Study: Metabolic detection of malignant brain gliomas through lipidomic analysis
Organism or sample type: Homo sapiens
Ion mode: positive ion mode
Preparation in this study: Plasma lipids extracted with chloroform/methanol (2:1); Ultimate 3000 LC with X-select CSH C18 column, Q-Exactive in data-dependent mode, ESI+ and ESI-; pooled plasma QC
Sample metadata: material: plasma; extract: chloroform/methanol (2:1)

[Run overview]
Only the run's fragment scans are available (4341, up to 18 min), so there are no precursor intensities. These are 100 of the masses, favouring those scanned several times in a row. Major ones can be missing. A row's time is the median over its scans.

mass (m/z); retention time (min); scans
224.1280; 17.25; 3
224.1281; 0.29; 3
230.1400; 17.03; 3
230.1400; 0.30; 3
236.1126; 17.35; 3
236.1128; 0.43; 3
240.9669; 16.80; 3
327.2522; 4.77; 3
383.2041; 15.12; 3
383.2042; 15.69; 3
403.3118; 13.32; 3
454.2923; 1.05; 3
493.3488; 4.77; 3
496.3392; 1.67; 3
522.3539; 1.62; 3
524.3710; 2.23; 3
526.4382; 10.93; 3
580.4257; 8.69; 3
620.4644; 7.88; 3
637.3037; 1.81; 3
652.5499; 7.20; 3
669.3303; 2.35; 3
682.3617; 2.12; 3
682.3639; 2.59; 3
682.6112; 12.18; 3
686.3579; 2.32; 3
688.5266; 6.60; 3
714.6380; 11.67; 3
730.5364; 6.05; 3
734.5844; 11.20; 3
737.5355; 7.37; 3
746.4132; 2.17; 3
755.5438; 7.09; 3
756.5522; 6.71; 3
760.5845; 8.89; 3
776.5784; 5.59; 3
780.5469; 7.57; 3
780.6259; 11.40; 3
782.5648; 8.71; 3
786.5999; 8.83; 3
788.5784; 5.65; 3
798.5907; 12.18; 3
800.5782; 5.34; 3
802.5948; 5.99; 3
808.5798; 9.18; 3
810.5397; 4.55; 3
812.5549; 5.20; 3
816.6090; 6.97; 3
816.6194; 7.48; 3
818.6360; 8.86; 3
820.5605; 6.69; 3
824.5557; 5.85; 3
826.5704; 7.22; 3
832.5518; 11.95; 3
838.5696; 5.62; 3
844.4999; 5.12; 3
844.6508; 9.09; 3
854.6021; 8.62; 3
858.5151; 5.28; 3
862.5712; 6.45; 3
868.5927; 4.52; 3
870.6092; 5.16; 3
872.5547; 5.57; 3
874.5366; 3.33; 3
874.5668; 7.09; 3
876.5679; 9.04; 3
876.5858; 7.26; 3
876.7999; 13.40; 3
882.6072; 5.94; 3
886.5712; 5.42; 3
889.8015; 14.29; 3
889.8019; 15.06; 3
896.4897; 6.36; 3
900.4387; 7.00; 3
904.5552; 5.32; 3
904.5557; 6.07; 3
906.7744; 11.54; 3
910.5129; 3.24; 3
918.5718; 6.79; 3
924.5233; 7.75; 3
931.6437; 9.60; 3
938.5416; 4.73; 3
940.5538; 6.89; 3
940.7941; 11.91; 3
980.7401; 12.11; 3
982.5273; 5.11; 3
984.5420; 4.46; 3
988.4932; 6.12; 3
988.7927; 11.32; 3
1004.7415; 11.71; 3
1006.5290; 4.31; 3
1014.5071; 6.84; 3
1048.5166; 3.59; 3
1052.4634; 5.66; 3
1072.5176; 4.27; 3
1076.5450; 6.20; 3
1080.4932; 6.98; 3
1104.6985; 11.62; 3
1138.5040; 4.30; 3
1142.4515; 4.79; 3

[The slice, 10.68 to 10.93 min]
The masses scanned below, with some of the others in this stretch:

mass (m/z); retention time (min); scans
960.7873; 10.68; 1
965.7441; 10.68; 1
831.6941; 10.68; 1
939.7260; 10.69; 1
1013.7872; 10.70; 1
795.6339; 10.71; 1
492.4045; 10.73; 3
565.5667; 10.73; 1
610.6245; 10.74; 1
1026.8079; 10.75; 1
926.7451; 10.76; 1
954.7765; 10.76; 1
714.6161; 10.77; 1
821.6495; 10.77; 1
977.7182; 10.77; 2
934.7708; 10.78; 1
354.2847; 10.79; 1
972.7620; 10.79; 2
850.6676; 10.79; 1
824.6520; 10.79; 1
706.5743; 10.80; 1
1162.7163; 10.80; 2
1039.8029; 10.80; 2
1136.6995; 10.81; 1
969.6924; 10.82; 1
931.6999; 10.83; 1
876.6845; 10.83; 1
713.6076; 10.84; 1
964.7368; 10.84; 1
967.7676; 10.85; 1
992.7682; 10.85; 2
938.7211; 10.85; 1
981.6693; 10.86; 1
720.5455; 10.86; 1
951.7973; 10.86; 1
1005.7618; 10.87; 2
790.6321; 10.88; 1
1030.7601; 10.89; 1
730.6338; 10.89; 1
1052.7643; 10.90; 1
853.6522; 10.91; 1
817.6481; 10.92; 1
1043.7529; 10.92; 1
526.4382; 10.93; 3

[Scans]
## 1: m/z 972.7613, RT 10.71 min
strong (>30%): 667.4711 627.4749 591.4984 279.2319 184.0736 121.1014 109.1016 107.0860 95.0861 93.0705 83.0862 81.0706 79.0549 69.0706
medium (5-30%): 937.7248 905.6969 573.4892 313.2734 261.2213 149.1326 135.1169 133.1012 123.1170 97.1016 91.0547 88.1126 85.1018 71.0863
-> Precursor loses H2O + NH3 to 937.7248. Fragments with one fitting formula: 149.1326 C11H17+, 135.1169 C10H15+, 133.1012 C10H13+, 123.1170 C9H15+, 121.1014 C9H13+, 109.1016 C8H13+, 107.0860 C8H11+, 97.1016 C7H13+, 95.0861 C7H11+, 93.0705 C7H9+, 91.0547 C7H7+, 88.1126 C5H14N+, 85.1018 C6H13+, 83.0862 C6H11+, 81.0706 C6H9+, 79.0549 C6H7+, 71.0863 C5H11+, 69.0706 C5H9+. Possible markers: 91.0547 (benzyl or tropylium).

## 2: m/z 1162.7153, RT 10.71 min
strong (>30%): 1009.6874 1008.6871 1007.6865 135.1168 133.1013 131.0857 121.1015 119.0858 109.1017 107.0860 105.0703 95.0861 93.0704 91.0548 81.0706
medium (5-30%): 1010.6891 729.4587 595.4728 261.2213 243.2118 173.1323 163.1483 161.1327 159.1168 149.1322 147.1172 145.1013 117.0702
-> Fragments with one fitting formula: 163.1483 C12H19+, 161.1327 C12H17+, 159.1168 C12H15+, 149.1322 C11H17+, 147.1172 C11H15+, 145.1013 C11H13+, 135.1168 C10H15+, 133.1013 C10H13+, 131.0857 C10H11+, 121.1015 C9H13+, 119.0858 C9H11+, 117.0702 C9H9+, 109.1017 C8H13+, 107.0860 C8H11+, 105.0703 C8H9+, 95.0861 C7H11+, 93.0704 C7H9+, 91.0548 C7H7+, 81.0706 C6H9+. Possible markers: 91.0548 (benzyl or tropylium).

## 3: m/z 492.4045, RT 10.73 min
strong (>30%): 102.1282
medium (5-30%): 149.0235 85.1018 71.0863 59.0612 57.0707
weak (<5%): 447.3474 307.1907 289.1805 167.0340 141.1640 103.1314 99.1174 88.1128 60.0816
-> Ion formula C30H54NO4+; adduct and structure open. Confidence 0.97. Class: Benzene and substituted derivatives.
Fragment ions:
57.0707 = C4H9+
71.0863 = C5H11+
85.1018 = C6H13+
149.0235 = C8H5O3+

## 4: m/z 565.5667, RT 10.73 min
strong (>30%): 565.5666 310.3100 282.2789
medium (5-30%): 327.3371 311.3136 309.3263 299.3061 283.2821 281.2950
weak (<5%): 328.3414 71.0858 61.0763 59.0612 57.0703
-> [M+H]+ of C36H72N2O2; probably N-[2-(hexadecanoylamino)ethyl]octadecanamide, CCCCCCCCCCCCCCCCCC(=O)NCCNC(=O)CCCCCCCCCCCCCCC or a near isomer. Confidence 0.73. Class: Fatty Acyls.
Fragment ions:
281.2950 = C18H37N2+
282.2789 = C18H36NO+
299.3061 = C18H39N2O+
309.3263 = C20H41N2+
310.3100 = C20H40NO+
327.3371 = C20H43N2O+
565.5666 = precursor

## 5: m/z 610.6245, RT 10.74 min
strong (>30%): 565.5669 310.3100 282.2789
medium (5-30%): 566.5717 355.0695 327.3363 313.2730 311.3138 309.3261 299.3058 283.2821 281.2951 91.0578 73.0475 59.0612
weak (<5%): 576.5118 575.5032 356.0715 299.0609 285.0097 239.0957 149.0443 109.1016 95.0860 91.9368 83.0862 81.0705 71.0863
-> Precursor loses C2H7N to 565.5669. Fragments with one fitting formula: 59.0612 C2H7N2+. Tentative formulas, best first: C38H80N3O2+, score 0.25.

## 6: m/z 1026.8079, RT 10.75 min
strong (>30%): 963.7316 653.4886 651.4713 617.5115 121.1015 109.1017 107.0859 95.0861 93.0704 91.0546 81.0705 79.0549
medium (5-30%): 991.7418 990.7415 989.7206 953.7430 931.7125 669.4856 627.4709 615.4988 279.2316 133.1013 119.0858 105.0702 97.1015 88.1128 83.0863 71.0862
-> Fragments with one fitting formula: 133.1013 C10H13+, 121.1015 C9H13+, 119.0858 C9H11+, 109.1017 C8H13+, 107.0859 C8H11+, 105.0702 C8H9+, 97.1015 C7H13+, 95.0861 C7H11+, 93.0704 C7H9+, 91.0546 C7H7+, 88.1128 C5H14N+, 83.0863 C6H11+, 81.0705 C6H9+, 79.0549 C6H7+, 71.0862 C5H11+. Possible markers: 91.0546 (benzyl or tropylium).

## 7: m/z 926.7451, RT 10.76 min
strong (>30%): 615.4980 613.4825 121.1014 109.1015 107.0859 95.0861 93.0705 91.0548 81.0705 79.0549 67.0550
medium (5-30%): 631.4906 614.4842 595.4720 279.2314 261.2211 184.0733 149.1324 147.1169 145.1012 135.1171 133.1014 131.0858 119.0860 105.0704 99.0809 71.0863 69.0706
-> Ion formula probably C57H100NO8+.
Fragment ions:
67.0550 = C5H7+
69.0706 = C5H9+
71.0863 = C5H11+
79.0549 = C6H7+
81.0705 = C6H9+
91.0548 = C7H7+
93.0705 = C7H9+
95.0861 = C7H11+
99.0809 = C6H11O+
105.0704 = C8H9+
107.0859 = C8H11+
109.1015 = C8H13+
119.0860 = C9H11+
121.1014 = C9H13+
131.0858 = C10H11+
133.1014 = C10H13+
135.1171 = C10H15+
145.1012 = C11H13+
147.1169 = C11H15+
149.1324 = C11H17+
261.2211 = C18H29O+
279.2314 = C18H31O2+
595.4720 = C39H63O4+
613.4825 = C39H65O5+
615.4980 = C39H67O5+

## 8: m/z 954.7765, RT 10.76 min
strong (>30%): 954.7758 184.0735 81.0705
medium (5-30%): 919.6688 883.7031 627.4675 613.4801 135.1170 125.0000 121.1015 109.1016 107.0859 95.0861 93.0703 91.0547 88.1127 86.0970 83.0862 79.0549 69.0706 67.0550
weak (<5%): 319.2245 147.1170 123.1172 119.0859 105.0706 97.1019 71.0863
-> Fragments with one fitting formula: 135.1170 C10H15+, 121.1015 C9H13+, 109.1016 C8H13+, 107.0859 C8H11+, 95.0861 C7H11+, 93.0703 C7H9+, 91.0547 C7H7+, 88.1127 C5H14N+, 86.0970 C5H12N+, 83.0862 C6H11+, 81.0705 C6H9+, 79.0549 C6H7+, 69.0706 C5H9+, 67.0550 C5H7+.

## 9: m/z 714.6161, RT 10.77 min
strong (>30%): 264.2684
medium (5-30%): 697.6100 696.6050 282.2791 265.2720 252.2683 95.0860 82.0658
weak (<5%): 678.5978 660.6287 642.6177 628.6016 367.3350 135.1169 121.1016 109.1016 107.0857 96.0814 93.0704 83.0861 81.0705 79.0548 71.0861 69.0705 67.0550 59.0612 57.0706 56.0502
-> Fragments with one fitting formula: 95.0860 C7H11+, 82.0658 C5H8N+.

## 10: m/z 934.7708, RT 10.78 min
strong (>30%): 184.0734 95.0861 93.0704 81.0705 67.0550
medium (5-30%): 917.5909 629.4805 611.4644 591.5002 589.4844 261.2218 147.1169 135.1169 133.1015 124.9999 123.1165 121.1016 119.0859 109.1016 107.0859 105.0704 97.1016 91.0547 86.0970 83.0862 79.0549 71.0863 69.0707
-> Fragments with one fitting formula: 147.1169 C11H15+, 135.1169 C10H15+, 133.1015 C10H13+, 123.1165 C9H15+, 121.1016 C9H13+, 119.0859 C9H11+, 109.1016 C8H13+, 107.0859 C8H11+, 105.0704 C8H9+, 97.1016 C7H13+, 95.0861 C7H11+, 93.0704 C7H9+, 91.0547 C7H7+, 86.0970 C5H12N+, 83.0862 C6H11+, 81.0705 C6H9+, 79.0549 C6H7+, 71.0863 C5H11+, 69.0707 C5H9+, 67.0550 C5H7+. Possible markers: 91.0547 (benzyl or tropylium).

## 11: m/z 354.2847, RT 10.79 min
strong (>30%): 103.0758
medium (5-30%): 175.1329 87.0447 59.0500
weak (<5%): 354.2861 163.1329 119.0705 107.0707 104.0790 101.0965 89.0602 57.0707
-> Likely formula C17H36O6 ([M+NH4]+, ion C17H40NO6+). Confidence 0.95. Class: Organooxygen compounds.
Fragment ions:
59.0500 = C3H7O+
87.0447 = C4H7O2+
103.0758 = C5H11O2+
175.1329 = C9H19O3+
354.2861 = precursor
Ranked candidates for C17H36O6 [M+NH4]+:
CCCCOCCOCCOCOCCOCCOCCCC: 0.42
not listed: 0.58

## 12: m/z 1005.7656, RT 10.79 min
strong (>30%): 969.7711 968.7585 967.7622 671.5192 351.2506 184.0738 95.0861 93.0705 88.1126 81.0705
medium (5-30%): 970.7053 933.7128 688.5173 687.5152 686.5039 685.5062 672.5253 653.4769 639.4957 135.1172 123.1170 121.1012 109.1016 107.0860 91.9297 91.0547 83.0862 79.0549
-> Fragments with one fitting formula: 135.1172 C10H15+, 123.1170 C9H15+, 121.1012 C9H13+, 109.1016 C8H13+, 107.0860 C8H11+, 95.0861 C7H11+, 93.0705 C7H9+, 91.0547 C7H7+, 88.1126 C5H14N+, 83.0862 C6H11+, 81.0705 C6H9+, 79.0549 C6H7+. Possible markers: 91.0547 (benzyl or tropylium).

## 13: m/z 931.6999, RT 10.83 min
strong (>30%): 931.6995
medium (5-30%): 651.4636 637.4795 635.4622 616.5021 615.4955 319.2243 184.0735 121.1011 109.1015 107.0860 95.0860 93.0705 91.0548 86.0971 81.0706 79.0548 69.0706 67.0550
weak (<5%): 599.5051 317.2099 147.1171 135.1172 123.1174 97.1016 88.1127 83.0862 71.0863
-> Fragments with one fitting formula: 147.1171 C11H15+, 135.1172 C10H15+, 123.1174 C9H15+, 121.1011 C9H13+, 109.1015 C8H13+, 107.0860 C8H11+, 97.1016 C7H13+, 95.0860 C7H11+, 93.0705 C7H9+, 91.0548 C7H7+, 88.1127 C5H14N+, 86.0971 C5H12N+, 83.0862 C6H11+, 81.0706 C6H9+, 79.0548 C6H7+, 71.0863 C5H11+, 69.0706 C5H9+, 67.0550 C5H7+. Possible markers: 91.0548 (benzyl or tropylium).

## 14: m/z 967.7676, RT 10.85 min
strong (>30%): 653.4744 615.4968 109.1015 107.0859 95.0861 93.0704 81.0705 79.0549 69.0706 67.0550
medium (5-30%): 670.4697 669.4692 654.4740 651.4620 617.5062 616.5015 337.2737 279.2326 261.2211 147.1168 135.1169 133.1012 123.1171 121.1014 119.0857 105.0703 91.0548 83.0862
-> Fragments with one fitting formula: 147.1168 C11H15+, 135.1169 C10H15+, 133.1012 C10H13+, 123.1171 C9H15+, 121.1014 C9H13+, 119.0857 C9H11+, 109.1015 C8H13+, 107.0859 C8H11+, 105.0703 C8H9+, 95.0861 C7H11+, 93.0704 C7H9+, 91.0548 C7H7+, 83.0862 C6H11+, 81.0705 C6H9+, 79.0549 C6H7+, 69.0706 C5H9+, 67.0550 C5H7+. Possible markers: 91.0548 (benzyl or tropylium).

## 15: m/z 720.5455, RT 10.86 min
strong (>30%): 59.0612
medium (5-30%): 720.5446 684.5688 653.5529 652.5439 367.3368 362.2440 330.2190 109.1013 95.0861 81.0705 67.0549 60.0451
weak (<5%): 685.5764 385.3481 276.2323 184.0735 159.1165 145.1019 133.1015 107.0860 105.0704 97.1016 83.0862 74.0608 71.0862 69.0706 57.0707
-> Precursor loses HCl to 684.5688. Fragments with one fitting formula: 109.1013 C8H13+, 95.0861 C7H11+, 81.0705 C6H9+, 67.0549 C5H7+, 60.0451 C2H6NO+, 59.0612 C2H7N2+.

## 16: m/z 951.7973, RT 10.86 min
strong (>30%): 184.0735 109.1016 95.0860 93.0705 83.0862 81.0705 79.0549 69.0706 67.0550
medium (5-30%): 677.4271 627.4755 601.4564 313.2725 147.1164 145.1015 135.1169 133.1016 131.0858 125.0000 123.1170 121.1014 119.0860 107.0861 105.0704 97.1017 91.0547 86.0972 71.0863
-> Fragments with one fitting formula: 145.1015 C11H13+, 135.1169 C10H15+, 133.1016 C10H13+, 131.0858 C10H11+, 123.1170 C9H15+, 121.1014 C9H13+, 119.0860 C9H11+, 109.1016 C8H13+, 107.0861 C8H11+, 105.0704 C8H9+, 97.1017 C7H13+, 95.0860 C7H11+, 93.0705 C7H9+, 91.0547 C7H7+, 86.0972 C5H12N+, 83.0862 C6H11+, 81.0705 C6H9+, 79.0549 C6H7+, 71.0863 C5H11+, 69.0706 C5H9+, 67.0550 C5H7+. Possible markers: 91.0547 (benzyl or tropylium).

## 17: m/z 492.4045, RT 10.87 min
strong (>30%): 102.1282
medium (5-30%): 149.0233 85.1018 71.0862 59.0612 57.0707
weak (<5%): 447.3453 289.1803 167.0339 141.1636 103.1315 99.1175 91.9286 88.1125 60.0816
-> Ion formula C30H54NO4+; adduct and structure open. Confidence 0.97. Class: Benzene and substituted derivatives.
Fragment ions:
57.0707 = C4H9+
71.0862 = C5H11+
85.1018 = C6H13+
141.1636 = C10H21+
149.0233 = C8H5O3+

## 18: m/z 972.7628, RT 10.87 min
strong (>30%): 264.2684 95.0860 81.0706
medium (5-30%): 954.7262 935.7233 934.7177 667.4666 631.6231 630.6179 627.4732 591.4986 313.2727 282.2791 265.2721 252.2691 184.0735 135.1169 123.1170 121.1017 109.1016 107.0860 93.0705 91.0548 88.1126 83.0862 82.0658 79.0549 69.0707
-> Fragments with one fitting formula: 135.1169 C10H15+, 123.1170 C9H15+, 121.1017 C9H13+, 109.1016 C8H13+, 107.0860 C8H11+, 95.0860 C7H11+, 93.0705 C7H9+, 91.0548 C7H7+, 88.1126 C5H14N+, 83.0862 C6H11+, 82.0658 C5H8N+, 81.0706 C6H9+, 79.0549 C6H7+, 69.0707 C5H9+.

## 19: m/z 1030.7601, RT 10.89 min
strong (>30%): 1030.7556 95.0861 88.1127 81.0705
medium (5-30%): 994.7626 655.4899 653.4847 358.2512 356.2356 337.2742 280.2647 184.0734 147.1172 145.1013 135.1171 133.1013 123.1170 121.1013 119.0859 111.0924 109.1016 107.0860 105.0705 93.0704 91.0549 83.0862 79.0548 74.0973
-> Fragments with one fitting formula: 147.1172 C11H15+, 145.1013 C11H13+, 135.1171 C10H15+, 133.1013 C10H13+, 123.1170 C9H15+, 121.1013 C9H13+, 119.0859 C9H11+, 111.0924 C6H11N2+, 109.1016 C8H13+, 107.0860 C8H11+, 105.0705 C8H9+, 95.0861 C7H11+, 93.0704 C7H9+, 91.0549 C7H7+, 88.1127 C5H14N+, 83.0862 C6H11+, 81.0705 C6H9+, 79.0548 C6H7+, 74.0973 C4H12N+. Possible markers: 91.0549 (benzyl or tropylium).

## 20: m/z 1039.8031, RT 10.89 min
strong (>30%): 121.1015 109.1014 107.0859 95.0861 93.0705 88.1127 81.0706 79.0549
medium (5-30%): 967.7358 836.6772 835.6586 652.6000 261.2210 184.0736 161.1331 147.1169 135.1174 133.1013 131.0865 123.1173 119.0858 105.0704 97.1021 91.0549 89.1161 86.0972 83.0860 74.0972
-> Fragments with one fitting formula: 161.1331 C12H17+, 147.1169 C11H15+, 135.1174 C10H15+, 133.1013 C10H13+, 131.0865 C10H11+, 123.1173 C9H15+, 121.1015 C9H13+, 119.0858 C9H11+, 109.1014 C8H13+, 107.0859 C8H11+, 105.0704 C8H9+, 97.1021 C7H13+, 95.0861 C7H11+, 93.0705 C7H9+, 91.0549 C7H7+, 88.1127 C5H14N+, 86.0972 C5H12N+, 83.0860 C6H11+, 81.0706 C6H9+, 79.0549 C6H7+, 74.0972 C4H12N+. Possible markers: 91.0549 (benzyl or tropylium).

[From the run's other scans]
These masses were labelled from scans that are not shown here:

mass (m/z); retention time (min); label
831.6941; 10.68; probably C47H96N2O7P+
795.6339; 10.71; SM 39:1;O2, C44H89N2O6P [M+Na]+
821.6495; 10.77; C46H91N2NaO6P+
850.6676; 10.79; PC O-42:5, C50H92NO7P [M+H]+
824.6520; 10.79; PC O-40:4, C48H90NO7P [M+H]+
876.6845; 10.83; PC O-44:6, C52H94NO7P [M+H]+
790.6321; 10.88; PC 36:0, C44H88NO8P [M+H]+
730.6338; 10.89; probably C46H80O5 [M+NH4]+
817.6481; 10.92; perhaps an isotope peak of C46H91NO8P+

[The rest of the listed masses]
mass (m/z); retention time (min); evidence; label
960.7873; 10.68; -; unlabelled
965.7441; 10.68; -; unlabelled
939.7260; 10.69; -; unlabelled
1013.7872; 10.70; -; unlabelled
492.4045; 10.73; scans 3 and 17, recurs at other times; C30H54NO4+ (perhaps background, or a peak's tail)
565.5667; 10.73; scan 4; likely N-[2-(hexadecanoylamino)ethyl]octadecanamide or an isomer, C36H72N2O2 [M+H]+, usually a lab contaminant
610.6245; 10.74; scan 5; unlabelled
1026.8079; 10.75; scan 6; unlabelled
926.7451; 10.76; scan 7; tentatively C57H100NO8+
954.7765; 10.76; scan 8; unlabelled
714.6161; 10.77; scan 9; unlabelled
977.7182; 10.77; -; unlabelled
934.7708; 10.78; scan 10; unlabelled
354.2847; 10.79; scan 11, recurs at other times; probably C17H36O6 [M+NH4]+ (perhaps background, or a peak's tail)
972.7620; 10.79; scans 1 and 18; unlabelled
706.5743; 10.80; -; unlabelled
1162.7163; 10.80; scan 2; unlabelled
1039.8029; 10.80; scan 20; unlabelled
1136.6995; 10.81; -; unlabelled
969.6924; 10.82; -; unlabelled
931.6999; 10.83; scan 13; unlabelled
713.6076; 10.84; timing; probably [M+H]+ of the molecule that gives 730.6338 (C46H80O5)
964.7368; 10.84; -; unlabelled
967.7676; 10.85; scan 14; unlabelled
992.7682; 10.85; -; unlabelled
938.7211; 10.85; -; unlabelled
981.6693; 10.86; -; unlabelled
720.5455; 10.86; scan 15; unlabelled
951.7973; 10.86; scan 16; unlabelled
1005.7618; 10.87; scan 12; unlabelled
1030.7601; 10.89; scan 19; unlabelled
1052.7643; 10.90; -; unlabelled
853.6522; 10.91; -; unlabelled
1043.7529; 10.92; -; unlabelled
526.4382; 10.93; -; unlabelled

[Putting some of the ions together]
- At 10.89 min, 2 masses probably come from one molecule, C46H80O5: 730.6338 [M+NH4]+ and 713.6076 [M+H]+.